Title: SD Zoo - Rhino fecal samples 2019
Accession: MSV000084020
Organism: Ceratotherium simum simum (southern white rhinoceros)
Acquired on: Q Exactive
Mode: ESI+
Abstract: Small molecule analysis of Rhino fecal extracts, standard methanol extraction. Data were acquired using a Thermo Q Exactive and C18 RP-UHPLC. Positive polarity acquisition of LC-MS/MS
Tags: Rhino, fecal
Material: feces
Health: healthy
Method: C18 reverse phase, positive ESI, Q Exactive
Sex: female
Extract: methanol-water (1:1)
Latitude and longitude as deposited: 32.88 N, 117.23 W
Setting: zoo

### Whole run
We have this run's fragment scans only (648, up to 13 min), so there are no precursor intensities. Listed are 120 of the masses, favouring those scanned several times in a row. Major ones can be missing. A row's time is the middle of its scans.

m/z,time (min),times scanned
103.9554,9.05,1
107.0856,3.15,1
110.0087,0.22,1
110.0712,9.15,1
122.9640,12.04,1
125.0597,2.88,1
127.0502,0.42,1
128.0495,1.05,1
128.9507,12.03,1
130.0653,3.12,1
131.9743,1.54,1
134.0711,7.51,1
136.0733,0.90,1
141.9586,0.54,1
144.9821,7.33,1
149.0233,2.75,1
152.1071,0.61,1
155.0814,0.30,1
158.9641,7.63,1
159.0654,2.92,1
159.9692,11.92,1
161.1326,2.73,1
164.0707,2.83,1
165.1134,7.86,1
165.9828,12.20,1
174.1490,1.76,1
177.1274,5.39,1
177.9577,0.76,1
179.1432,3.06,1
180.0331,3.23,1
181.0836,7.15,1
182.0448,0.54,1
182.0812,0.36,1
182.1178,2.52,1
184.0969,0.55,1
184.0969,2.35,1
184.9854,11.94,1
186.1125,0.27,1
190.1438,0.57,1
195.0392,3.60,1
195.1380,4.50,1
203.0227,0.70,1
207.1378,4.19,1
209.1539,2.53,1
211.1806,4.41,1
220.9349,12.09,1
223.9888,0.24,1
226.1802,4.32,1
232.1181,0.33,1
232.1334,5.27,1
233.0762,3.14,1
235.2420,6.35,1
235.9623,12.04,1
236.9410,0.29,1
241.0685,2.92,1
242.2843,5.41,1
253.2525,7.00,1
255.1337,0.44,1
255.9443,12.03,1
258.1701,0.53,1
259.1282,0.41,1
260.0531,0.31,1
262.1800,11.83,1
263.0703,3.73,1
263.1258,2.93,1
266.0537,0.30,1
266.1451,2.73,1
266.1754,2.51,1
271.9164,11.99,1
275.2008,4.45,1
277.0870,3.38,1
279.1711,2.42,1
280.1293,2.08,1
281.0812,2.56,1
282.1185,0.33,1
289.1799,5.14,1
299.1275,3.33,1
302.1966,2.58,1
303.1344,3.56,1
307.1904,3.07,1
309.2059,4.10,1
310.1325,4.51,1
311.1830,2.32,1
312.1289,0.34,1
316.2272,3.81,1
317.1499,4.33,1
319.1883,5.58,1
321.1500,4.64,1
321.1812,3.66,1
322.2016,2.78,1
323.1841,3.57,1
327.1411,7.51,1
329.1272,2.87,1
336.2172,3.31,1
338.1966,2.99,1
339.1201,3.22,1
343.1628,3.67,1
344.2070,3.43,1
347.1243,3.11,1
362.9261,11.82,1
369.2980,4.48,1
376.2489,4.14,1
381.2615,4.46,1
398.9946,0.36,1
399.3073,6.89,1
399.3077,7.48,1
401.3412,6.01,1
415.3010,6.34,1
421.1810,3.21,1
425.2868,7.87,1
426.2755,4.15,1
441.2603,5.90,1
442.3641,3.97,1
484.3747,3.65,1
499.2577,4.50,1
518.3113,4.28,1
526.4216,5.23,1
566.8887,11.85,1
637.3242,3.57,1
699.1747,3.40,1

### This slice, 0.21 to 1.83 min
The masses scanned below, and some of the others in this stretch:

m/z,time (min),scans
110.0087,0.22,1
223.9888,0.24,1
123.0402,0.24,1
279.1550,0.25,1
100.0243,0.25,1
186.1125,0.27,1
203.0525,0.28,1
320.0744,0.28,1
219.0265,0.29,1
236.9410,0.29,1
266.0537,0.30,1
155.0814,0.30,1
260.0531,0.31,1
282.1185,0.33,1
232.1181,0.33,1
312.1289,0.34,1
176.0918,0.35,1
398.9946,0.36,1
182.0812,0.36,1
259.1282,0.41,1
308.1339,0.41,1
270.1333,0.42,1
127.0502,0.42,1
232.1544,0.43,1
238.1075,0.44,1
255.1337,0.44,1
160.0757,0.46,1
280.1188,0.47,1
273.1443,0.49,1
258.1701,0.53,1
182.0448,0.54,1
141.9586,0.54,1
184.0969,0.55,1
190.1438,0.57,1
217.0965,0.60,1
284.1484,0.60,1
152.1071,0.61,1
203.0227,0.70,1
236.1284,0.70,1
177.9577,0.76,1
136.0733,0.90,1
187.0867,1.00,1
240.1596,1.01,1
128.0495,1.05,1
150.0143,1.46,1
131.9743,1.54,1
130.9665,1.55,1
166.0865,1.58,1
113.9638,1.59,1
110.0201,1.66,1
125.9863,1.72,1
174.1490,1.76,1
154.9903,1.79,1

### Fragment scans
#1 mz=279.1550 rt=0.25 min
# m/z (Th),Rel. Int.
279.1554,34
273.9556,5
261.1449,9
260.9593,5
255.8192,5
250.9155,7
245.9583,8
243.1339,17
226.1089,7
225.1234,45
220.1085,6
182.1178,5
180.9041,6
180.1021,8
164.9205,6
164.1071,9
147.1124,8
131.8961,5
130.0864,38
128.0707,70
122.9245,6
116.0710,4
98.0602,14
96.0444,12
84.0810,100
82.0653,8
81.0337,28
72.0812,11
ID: C11H23N2O6+; most likely C11H22N2O6 as [M+H]+. No structure assigned. Class: Carboxylic acids and derivatives.
Chance of each structure for C11H22N2O6 [M+H]+:
NC(CCCCNCC(=O)C(O)C(O)CO)C(=O)O 40%
NC(CCCCNCC1(O)OCC(O)C1O)C(=O)O 23%
none of these 37%
Annotated peaks:
72.0812 C4H10N+
81.0337 C5H5O+
82.0653 C5H8N+
84.0810 C5H10N+
96.0444 C5H6NO+
98.0602 C5H8NO+
116.0710 C5H10NO2+
128.0707 C6H10NO2+
130.0864 C6H12NO2+
147.1124 C6H15N2O2+
164.1071 C10H14NO+
180.1021 C10H14NO2+
182.1178 C10H16NO2+
225.1234 C11H17N2O3+ (3 H2O lost)
243.1339 C11H19N2O4+ (2 H2O lost)
261.1449 C11H21N2O5+ (H2O lost)
279.1554 precursor

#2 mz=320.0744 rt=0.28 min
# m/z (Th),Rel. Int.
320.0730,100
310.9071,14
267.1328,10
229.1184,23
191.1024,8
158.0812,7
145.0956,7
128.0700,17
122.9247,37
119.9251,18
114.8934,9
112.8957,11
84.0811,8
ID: Composition C10H19KNO8+; not identified further. This ion alone may not settle the call.

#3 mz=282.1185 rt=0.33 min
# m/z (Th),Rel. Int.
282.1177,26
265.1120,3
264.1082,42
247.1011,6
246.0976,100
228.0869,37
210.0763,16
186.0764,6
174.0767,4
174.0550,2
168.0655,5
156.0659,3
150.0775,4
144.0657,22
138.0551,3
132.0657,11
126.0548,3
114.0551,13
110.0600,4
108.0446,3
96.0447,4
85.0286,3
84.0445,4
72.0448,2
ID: C10H20NO8+; most likely C10H19NO8 as [M+H]+. No structure assigned.
Annotated peaks:
96.0447 C5H6NO+
114.0551 C5H8NO2+
132.0657 C5H10NO3+
144.0657 C6H10NO3+
168.0655 C8H10NO3+
186.0764 C8H12NO4+
210.0763 C10H12NO4+
228.0869 C10H14NO5+ (3 H2O lost)
246.0976 C10H16NO6+ (2 H2O lost)
264.1082 C10H18NO7+ (H2O lost)
282.1177 precursor

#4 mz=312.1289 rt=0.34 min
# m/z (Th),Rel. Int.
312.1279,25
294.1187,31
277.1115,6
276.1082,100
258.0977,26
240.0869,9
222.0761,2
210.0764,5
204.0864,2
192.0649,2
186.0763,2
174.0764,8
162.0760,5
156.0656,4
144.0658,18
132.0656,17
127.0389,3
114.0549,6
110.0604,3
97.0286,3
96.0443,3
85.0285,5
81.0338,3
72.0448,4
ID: C11H22NO9+; most likely C11H21NO9 as [M+H]+. No structure assigned.
Annotated peaks:
85.0285 C4H5O2+
114.0549 C5H8NO2+
132.0656 C5H10NO3+
144.0658 C6H10NO3+
156.0656 C7H10NO3+
162.0760 C6H12NO4+
174.0764 C7H12NO4+
210.0764 C10H12NO4+
240.0869 C11H14NO5+
258.0977 C11H16NO6+ (3 H2O lost)
276.1082 C11H18NO7+ (2 H2O lost)
294.1187 C11H20NO8+ (H2O lost)
312.1279 precursor

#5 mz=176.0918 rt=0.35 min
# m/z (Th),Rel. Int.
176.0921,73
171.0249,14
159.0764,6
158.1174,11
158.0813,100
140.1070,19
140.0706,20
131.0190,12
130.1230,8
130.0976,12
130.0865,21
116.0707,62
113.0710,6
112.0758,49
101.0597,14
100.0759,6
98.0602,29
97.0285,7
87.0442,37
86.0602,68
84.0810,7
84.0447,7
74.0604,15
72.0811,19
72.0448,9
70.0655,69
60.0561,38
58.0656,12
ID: Composition C7H14NO4+; not identified further. Class: Carboxylic acids and derivatives.
Annotated peaks:
58.0656 C3H8N+
70.0655 C4H8N+
72.0448 C3H6NO+
72.0811 C4H10N+
74.0604 C3H8NO+
84.0447 C4H6NO+ (C3H8O3 lost)
84.0810 C5H10N+ (C2H4O4 lost)
86.0602 C4H8NO+ (C3H6O3 lost)
87.0442 C4H7O2+ (C3H7NO2 lost)
97.0285 C5H5O2+
98.0602 C5H8NO+ (C2H6O3 lost)
100.0759 C5H10NO+ (C2H4O3 lost)
101.0597 C5H9O2+ (C2H5NO2 lost)
112.0758 C6H10NO+ (CH2O2 + H2O lost)
116.0707 C5H10NO2+ (C2H4O2 lost)
130.0865 C6H12NO2+ (CH2O2 lost)
140.0706 C7H10NO2+ (2 H2O lost)
158.0813 C7H12NO3+ (H2O lost)
176.0921 precursor

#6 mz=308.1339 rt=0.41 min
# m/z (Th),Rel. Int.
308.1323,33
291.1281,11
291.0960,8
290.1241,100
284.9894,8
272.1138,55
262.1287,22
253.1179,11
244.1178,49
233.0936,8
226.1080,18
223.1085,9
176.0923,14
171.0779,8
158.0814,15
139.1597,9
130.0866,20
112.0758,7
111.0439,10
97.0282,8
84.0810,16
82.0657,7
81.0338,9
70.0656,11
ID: C12H22NO8+; most likely C12H21NO8 as [M+H]+. No structure assigned. Class: Carboxylic acids and derivatives.
Annotated peaks:
70.0656 C4H8N+
81.0338 C5H5O+
82.0657 C5H8N+
84.0810 C5H10N+
97.0282 C5H5O2+
111.0439 C6H7O2+
112.0758 C6H10NO+
130.0866 C6H12NO2+
158.0814 C7H12NO3+
176.0923 C7H14NO4+
226.1080 C11H16NO4+
244.1178 C11H18NO5+ (CH2O2 + H2O lost)
262.1287 C11H20NO6+ (CH2O2 lost)
272.1138 C12H18NO6+ (2 H2O lost)
290.1241 C12H20NO7+ (H2O lost)
308.1323 precursor

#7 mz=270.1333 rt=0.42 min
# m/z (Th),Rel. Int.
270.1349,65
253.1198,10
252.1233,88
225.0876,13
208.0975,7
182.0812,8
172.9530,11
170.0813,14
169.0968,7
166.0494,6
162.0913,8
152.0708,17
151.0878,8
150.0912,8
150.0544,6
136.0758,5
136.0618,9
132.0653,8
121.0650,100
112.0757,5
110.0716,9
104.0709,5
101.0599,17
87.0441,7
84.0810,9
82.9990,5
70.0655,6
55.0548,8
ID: Level 4: C13H19NO5 | [M+H]+.
Annotated peaks:
55.0548 C4H7+
70.0655 C4H8N+
84.0810 C5H10N+
87.0441 C4H7O2+
101.0599 C5H9O2+
104.0709 C4H10NO2+
112.0757 C6H10NO+
121.0650 C8H9O+
132.0653 C5H10NO3+
136.0758 C8H10NO+
150.0544 C8H8NO2+
150.0912 C9H12NO+
152.0708 C8H10NO2+
162.0913 C10H12NO+
166.0494 C8H8NO3+
170.0813 C8H12NO3+
182.0812 C9H12NO3+ (C4H8O2 lost)
208.0975 C11H14NO3+ (C2H6O2 lost)
252.1233 C13H18NO4+ (H2O lost)
270.1349 precursor

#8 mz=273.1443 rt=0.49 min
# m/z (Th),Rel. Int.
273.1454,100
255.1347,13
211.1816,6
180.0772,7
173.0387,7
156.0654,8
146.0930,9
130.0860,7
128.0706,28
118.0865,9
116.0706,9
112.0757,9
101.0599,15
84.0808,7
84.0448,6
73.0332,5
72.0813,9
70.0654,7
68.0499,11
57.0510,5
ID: Best ion formula, uncertain: C12H21N2O5+. Class: Carboxylic acids and derivatives.
Annotated peaks:
68.0499 C4H6N+
70.0654 C4H8N+
72.0813 C4H10N+
84.0448 C4H6NO+
84.0808 C5H10N+
101.0599 C5H9O2+
112.0757 C6H10NO+
116.0706 C5H10NO2+
118.0865 C5H12NO2+
128.0706 C6H10NO2+
130.0860 C6H12NO2+
156.0654 C7H10NO3+
255.1347 C12H19N2O4+ (H2O lost)
273.1454 precursor

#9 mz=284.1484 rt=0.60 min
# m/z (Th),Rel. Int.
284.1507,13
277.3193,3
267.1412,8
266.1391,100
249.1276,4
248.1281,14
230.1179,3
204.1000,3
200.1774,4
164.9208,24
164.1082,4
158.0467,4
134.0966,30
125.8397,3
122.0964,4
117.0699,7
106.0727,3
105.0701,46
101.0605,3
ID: Level 3: related to the [M+H]+ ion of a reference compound, OCC(O)C(O)C(O)C(CO)NCCc1ccccc1, with -H2 (-2.0157 Da). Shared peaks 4, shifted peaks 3. That gives C14H21NO5 ([M+H]+). Reads as two fewer hydrogens (one more ring or double bond). The scaffold is a hypothesis.
Annotated peaks:
105.0701 C8H9+
122.0964 C8H12N+
134.0966 C9H12N+
230.1179 C14H16NO2+ (3 H2O lost)
248.1281 C14H18NO3+ (2 H2O lost)
266.1391 C14H20NO4+ (H2O lost)
284.1507 precursor

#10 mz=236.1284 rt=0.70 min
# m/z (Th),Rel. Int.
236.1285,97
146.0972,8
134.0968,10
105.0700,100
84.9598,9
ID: Composition C13H18NO3+; not identified further.
Annotated peaks:
105.0700 C8H9+
134.0968 C9H12N+
146.0972 C10H12N+ (C3H6O3 lost)
236.1285 precursor

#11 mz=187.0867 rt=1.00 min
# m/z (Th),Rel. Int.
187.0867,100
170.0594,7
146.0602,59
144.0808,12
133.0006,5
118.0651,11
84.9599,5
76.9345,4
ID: Composition C11H11N2O+; not identified further.
Annotated peaks:
118.0651 C8H8N+ (C3H3NO lost)
144.0808 C10H10N+ (HNCO lost)
146.0602 C9H8NO+ (C2H3N lost)
170.0594 C11H8NO+ (NH3 lost)
187.0867 precursor

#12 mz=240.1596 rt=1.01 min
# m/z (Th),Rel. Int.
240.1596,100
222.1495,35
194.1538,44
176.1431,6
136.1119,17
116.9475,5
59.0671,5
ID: C13H22NO3+; most likely C13H21NO3 as [M+H]+. No structure assigned.
Annotated peaks:
136.1119 C9H14N+
176.1431 C12H18N+ (CH2O2 + H2O lost)
194.1538 C12H20NO+ (CH2O2 lost)
222.1495 C13H20NO2+ (H2O lost)
240.1596 precursor

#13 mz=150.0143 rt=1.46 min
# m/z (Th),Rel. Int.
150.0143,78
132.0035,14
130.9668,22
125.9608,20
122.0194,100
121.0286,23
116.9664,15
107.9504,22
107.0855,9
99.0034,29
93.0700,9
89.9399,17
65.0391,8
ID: Losses from the precursor: H2O to 132.0035, CO to 122.0194.

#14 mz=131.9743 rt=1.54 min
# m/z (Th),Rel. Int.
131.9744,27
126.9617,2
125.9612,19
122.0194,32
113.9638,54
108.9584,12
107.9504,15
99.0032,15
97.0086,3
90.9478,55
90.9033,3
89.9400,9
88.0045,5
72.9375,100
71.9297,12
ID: Reads as inorganic or metal-containing ion.

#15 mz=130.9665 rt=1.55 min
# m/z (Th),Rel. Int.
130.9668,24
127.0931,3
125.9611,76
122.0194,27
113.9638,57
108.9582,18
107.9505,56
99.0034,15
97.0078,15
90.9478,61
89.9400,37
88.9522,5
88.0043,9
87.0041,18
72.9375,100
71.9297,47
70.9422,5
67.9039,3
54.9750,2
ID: Probably not a sample metabolite as such: iron adduct ion, FeC2H5NO2+.

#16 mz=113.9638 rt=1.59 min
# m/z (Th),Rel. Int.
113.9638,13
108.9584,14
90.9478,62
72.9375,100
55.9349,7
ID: Probably not a sample metabolite as such: iron adduct ion, FeC2H4NO+.

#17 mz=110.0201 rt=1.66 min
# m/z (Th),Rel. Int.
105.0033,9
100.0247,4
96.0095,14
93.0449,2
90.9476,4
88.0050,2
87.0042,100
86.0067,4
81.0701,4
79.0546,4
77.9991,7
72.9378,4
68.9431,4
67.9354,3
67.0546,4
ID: Reads as inorganic or metal-containing ion. A better scan would help confirm this.

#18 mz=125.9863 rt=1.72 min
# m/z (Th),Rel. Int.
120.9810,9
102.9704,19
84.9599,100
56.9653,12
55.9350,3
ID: Probably not a sample metabolite as such: calcium adduct ion, CaC3H4NO2+.

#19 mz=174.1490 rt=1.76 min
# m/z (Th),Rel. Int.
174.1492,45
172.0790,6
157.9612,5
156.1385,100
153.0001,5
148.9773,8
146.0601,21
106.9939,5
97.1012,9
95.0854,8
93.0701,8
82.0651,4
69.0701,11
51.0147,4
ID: [M+H]+ of C9H19NO2; best candidate, uncertain: 9-aminononanoic acid, NCCCCCCCCC(=O)O.
Chance of each structure for C9H19NO2 [M+H]+:
9-aminononanoic acid, NCCCCCCCCC(=O)O 64%
none of these 36%
Annotated peaks:
69.0701 C5H9+
82.0651 C5H8N+
93.0701 C7H9+
95.0854 C7H11+
97.1012 C7H13+ (C2H7NO2 lost)
156.1385 C9H18NO+ (H2O lost)
174.1492 precursor

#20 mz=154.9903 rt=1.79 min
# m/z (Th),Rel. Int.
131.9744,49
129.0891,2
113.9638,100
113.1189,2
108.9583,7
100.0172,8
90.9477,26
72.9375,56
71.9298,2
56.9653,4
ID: Reads as inorganic or metal-containing ion.

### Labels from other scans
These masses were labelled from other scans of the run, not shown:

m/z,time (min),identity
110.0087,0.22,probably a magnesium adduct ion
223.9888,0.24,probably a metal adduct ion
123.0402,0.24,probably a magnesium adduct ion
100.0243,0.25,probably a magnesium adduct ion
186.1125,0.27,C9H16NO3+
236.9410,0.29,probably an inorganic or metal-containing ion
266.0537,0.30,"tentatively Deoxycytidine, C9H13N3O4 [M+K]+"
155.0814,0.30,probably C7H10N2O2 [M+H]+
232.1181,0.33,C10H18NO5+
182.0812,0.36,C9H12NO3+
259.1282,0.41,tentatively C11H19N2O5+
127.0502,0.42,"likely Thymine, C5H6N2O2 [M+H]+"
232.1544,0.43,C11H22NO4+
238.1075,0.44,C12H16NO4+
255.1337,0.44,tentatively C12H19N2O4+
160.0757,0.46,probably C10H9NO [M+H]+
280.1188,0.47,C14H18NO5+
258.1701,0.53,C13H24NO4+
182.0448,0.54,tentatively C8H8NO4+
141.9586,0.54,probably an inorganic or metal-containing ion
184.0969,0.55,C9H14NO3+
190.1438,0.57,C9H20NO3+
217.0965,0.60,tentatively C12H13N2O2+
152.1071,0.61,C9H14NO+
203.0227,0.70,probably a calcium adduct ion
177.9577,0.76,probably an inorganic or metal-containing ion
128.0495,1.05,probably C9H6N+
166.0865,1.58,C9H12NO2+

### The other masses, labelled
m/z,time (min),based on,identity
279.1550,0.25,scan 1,probably C11H22N2O6 [M+H]+
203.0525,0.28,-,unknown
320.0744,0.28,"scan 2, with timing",probably [M+K]+ of the molecule that gives 282.1185 (C10H19NO8)
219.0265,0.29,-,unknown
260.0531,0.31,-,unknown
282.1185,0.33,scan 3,probably C10H19NO8 [M+H]+
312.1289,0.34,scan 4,probably C11H21NO9 [M+H]+
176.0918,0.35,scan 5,C7H14NO4+
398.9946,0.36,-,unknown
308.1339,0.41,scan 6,probably C12H21NO8 [M+H]+
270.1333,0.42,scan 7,probably C13H19NO5 [M+H]+
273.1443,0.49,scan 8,tentatively C12H21N2O5+
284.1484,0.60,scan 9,probably C14H21NO5 [M+H]+
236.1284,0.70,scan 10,C13H18NO3+
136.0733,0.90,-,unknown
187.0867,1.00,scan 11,C11H11N2O+
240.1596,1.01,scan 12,probably C13H21NO3 [M+H]+
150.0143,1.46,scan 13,unknown
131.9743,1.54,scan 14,probably an inorganic or metal-containing ion
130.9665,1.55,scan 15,probably an iron adduct ion
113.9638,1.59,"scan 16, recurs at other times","probably an iron adduct ion (perhaps background, or a peak's tail)"
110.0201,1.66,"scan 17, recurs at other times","probably an inorganic or metal-containing ion (perhaps background, or a peak's tail)"
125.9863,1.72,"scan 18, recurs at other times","probably a calcium adduct ion (perhaps background, or a peak's tail)"
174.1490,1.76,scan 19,"tentatively 9-aminononanoic acid, C9H19NO2 [M+H]+"
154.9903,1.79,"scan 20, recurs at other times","probably an inorganic or metal-containing ion (perhaps background, or a peak's tail)"

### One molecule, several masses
- At 0.33 min, 2 masses probably come from one molecule, C10H19NO8: 282.1185 [M+H]+ and 320.0744 [M+K]+.